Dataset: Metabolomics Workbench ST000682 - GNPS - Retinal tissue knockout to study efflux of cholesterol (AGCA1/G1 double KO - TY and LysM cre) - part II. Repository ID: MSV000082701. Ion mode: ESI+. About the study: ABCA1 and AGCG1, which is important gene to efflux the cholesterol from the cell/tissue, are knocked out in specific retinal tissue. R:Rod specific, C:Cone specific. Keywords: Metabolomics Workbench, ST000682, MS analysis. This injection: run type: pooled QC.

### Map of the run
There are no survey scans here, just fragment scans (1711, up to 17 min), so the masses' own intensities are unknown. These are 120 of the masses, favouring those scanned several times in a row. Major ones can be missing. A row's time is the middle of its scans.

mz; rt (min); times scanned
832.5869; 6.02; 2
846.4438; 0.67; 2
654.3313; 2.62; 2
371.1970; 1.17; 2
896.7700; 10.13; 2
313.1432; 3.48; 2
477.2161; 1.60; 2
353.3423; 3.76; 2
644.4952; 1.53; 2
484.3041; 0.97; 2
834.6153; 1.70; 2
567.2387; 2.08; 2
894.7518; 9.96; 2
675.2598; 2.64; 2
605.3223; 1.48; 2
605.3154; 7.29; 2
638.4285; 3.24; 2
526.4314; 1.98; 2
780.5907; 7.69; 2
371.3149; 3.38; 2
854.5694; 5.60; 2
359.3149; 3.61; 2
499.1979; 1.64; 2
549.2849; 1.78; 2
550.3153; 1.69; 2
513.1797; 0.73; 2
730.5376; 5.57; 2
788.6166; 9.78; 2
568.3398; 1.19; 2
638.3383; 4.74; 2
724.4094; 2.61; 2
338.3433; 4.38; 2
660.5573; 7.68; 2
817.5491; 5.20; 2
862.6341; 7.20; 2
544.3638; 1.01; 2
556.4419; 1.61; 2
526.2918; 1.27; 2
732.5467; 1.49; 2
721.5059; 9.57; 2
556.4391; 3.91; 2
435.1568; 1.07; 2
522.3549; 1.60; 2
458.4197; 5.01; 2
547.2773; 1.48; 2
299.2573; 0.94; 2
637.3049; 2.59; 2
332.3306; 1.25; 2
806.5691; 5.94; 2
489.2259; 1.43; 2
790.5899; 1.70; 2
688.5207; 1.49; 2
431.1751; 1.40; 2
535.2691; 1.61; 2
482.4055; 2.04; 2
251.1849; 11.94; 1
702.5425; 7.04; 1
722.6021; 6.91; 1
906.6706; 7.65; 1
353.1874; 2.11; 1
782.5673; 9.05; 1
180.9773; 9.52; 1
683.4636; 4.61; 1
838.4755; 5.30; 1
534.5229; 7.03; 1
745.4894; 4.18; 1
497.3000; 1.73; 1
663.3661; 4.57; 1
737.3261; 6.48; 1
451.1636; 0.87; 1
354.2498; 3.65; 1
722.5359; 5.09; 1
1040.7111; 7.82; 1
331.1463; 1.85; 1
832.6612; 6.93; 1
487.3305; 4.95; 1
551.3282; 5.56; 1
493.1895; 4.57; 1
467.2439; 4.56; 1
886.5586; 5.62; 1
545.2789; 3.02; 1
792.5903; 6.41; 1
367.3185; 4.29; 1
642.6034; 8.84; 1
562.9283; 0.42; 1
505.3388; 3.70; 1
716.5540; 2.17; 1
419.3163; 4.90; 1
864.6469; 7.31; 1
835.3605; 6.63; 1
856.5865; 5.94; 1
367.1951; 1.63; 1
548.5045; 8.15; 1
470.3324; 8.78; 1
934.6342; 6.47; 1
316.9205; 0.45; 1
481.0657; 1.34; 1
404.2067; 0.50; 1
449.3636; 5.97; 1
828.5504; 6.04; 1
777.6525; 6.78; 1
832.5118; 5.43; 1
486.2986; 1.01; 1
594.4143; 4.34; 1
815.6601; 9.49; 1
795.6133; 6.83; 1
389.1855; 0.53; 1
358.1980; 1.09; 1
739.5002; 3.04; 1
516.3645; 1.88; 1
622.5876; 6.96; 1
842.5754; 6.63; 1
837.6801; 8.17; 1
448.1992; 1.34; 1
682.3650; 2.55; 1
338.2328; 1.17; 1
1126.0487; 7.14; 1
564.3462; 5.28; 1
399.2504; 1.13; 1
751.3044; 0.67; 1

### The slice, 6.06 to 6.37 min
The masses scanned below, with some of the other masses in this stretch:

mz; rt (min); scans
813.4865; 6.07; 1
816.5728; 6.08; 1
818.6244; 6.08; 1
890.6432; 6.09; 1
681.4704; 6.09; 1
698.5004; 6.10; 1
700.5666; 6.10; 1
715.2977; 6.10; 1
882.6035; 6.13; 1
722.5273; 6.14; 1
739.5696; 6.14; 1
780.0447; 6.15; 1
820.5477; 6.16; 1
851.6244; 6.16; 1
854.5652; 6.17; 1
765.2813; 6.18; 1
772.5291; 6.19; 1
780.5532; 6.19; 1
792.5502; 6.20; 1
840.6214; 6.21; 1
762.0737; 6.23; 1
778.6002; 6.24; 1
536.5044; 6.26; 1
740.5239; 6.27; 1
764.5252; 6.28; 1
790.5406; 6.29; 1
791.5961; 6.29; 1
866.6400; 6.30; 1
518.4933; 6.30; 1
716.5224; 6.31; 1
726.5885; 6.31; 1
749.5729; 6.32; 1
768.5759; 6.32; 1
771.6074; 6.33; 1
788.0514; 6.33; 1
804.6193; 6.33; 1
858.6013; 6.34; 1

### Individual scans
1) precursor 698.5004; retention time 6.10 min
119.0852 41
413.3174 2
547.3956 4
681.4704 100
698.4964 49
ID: Ion formula probably C42H68NO7+.
Structure candidates for C42H64O7 [M+NH4]+, most likely first: CCCCCCCCCCCCCCCCCC(=O)OCC(O)C1OC(c2ccc(C)c(C)c2)OC2COC(c3ccc(C)c(C)c3)OC21 (14%) | not listed (86%)
Peak assignments: 698.4964 C42H68NO7+ precursor | 681.4704 C42H65O7+ (loss of NH3) | 119.0852 C9H11+

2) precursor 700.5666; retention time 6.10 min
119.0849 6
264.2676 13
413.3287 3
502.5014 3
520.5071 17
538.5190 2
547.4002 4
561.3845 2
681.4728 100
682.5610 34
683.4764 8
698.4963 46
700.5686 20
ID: The ion is C40H78NO8+. Much of the strong signal is not assigned to this ion.

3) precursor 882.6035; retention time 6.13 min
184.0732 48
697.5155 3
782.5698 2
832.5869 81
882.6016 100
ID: [M+H]+ of PC 44:10, C52H84NO8P (rule-based lipid annotation). Sum composition; the individual chains are not resolved.
Peak assignments: 882.6016 C52H85NO8P+ precursor | 832.5869 C48H83NO8P+ (loss of C4H2) | 184.0732 C5H15NO4P+

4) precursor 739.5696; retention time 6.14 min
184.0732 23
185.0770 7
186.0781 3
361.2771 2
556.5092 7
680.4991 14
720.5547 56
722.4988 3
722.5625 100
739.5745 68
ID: Ion formula probably C40H81N2NaO6P+.

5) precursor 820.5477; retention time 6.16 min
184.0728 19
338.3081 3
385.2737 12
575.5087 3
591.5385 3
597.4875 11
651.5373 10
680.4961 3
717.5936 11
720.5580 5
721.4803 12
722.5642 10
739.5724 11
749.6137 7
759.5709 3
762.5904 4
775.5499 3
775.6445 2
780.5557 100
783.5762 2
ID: Probably PS O-40:7, C46H78NO9P, as [M+H]+.
Peak assignments: 722.5642 C43H79O6P+• | 721.4803 C41H70O8P+ (loss of C5H9NO) | 720.5580 C46H74NO5+ | 717.5936 C44H79NO6+• | 184.0728 C5H15NO4P+

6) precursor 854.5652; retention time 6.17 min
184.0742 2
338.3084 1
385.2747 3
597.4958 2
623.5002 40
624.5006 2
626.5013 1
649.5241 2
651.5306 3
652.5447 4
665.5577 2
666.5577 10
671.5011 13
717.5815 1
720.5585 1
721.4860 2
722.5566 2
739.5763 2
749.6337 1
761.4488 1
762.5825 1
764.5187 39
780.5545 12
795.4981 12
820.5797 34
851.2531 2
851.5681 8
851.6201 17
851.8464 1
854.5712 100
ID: Ion formula probably C50H81NO8P+. A better scan would help confirm this.
Peak assignments: 854.5712 C50H81NO8P+ precursor | 795.4981 C47H72O8P+ (loss of C3H9N) | 385.2747 C25H37O3+ | 184.0742 C5H15NO4P+

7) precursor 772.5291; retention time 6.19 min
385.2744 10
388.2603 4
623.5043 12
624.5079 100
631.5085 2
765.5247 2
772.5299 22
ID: Ion formula probably C45H75NO7P+.

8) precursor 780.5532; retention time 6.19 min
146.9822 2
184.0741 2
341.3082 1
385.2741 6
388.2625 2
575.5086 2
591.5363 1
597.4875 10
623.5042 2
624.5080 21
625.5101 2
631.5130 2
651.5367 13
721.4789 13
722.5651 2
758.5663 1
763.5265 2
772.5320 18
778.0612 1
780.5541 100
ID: Probably PC 36:5, C44H78NO8P, as [M+H]+.
Peak assignments: 780.5541 C44H79NO8P+ precursor | 763.5265 C44H76O8P+ (loss of NH3) | 721.4789 C41H70O8P+ (loss of C3H9N) | 591.5363 C38H71O4+ | 184.0741 C5H15NO4P+

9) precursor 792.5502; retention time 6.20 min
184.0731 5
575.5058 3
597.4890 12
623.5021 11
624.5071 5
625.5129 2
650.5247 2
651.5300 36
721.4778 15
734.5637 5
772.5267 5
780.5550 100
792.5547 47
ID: [M+H]+ of PE 40:6, C45H78NO8P (rule-based lipid annotation).
Peak assignments: 792.5547 C45H79NO8P+ precursor | 721.4778 C41H70O8P+ (loss of C4H9N)

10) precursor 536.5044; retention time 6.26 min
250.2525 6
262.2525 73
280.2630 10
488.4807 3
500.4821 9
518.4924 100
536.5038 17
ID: C34H66NO3+; most likely C34H65NO3 as [M+H]+. No structure assigned. Class: Sphingolipids.
Peak assignments: 536.5038 C34H66NO3+ precursor | 518.4924 C34H64NO2+ (loss of H2O) | 500.4821 C34H62NO+ (loss of 2 H2O) | 280.2630 C18H34NO+ | 262.2525 C18H32N+ | 250.2525 C17H32N+

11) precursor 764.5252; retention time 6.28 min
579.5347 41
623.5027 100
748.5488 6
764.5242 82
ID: Level 3: PE 38:6 | C43H74NO8P | [M+H]+. Sum composition; the individual chains are not resolved.
Peak assignments: 764.5242 C43H75NO8P+ precursor | 579.5347 C37H71O4+

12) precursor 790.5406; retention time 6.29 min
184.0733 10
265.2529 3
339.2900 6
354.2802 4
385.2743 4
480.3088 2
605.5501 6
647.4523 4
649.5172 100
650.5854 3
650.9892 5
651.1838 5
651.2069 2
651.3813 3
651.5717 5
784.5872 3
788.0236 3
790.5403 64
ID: Ion formula probably C45H77NO8P+.

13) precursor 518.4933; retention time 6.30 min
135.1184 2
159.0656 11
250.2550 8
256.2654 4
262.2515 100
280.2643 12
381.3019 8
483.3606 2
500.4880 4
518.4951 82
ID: Comes out with scan 10, and together they fit one molecule, C34H65NO3, as [M+H]+ there and [M+H-H2O]+ here. A weak lead: Cer 34:2;O2, C34H65NO3, [M+H-H2O]+.
Peak assignments: 518.4951 C34H64NO2+ precursor | 280.2643 C18H34NO+ | 262.2515 C18H32N+ | 256.2654 C16H34NO+ | 250.2550 C17H32N+

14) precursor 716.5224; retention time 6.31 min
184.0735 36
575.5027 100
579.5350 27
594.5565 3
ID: Ion formula probably C39H75NO8P+. Class: Glycerophospholipids.
Peak assignments: 579.5350 C37H71O4+ | 575.5027 C37H67O4+ | 184.0735 C5H15NO4P+

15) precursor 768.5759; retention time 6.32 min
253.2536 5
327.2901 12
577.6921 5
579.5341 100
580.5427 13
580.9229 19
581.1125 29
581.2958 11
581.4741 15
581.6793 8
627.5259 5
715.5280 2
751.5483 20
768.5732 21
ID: [M+NH4]+ of PG 34:0, C40H79O10P (rule-based lipid annotation). Only the total of carbons and double bonds is known.
Peak assignments: 768.5732 C40H83NO10P+ precursor | 751.5483 C40H80O10P+ (loss of NH3) | 579.5341 C37H71O4+ | 327.2901 C20H39O3+ | 253.2536 C17H33O+

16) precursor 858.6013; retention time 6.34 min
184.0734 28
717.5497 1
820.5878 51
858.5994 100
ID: C50H85NO8P+; most likely C50H84NO8P as [M+H]+. No structure assigned. Class: Glycerophospholipids.
Peak assignments: 858.5994 C50H85NO8P+ precursor | 820.5878 C47H83NO8P+ (loss of C3H2) | 184.0734 C5H15NO4P+

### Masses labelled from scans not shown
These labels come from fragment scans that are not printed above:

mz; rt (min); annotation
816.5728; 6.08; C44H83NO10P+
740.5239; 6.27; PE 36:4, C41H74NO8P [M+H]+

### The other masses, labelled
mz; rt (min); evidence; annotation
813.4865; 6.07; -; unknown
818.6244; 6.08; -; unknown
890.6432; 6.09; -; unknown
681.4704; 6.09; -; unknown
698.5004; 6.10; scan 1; tentatively C42H68NO7+
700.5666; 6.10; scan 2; probably C40H78NO8+ (the spectrum may be mixed)
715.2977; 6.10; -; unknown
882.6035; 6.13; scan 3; PC 44:10, C52H84NO8P [M+H]+
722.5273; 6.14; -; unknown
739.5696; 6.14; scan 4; tentatively C40H81N2NaO6P+
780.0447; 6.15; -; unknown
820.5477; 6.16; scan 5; likely PS O-40:7, C46H78NO9P [M+H]+
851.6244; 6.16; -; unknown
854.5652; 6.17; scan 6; tentatively C50H81NO8P+
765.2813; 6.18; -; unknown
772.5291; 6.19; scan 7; tentatively C45H75NO7P+
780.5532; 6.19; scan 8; likely PC 36:5, C44H78NO8P [M+H]+
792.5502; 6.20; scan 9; PE 40:6, C45H78NO8P [M+H]+
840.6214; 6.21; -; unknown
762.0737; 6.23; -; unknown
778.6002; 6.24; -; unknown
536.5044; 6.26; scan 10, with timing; probably [M+H]+ of the molecule that gives 518.4933 (tentatively Cer 34:2;O2)
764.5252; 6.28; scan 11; PE 38:6, C43H74NO8P [M+H]+
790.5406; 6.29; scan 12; tentatively C45H77NO8P+
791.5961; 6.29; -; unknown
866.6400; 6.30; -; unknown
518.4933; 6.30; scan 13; tentatively Cer 34:2;O2, C34H65NO3 [M+H-H2O]+
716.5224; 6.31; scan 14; tentatively C39H75NO8P+
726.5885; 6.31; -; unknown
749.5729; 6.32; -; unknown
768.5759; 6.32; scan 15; PG 34:0 or its isomer BMP, C40H79O10P [M+NH4]+
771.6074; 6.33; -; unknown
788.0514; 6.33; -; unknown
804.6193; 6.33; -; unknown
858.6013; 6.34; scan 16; probably C50H84NO8P [M+H]+

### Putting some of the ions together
- At 6.30 min, 2 masses probably come from one molecule, tentatively Cer 34:2;O2 (C34H65NO3): 518.4933 [M+H-H2O]+ and 536.5044 [M+H]+.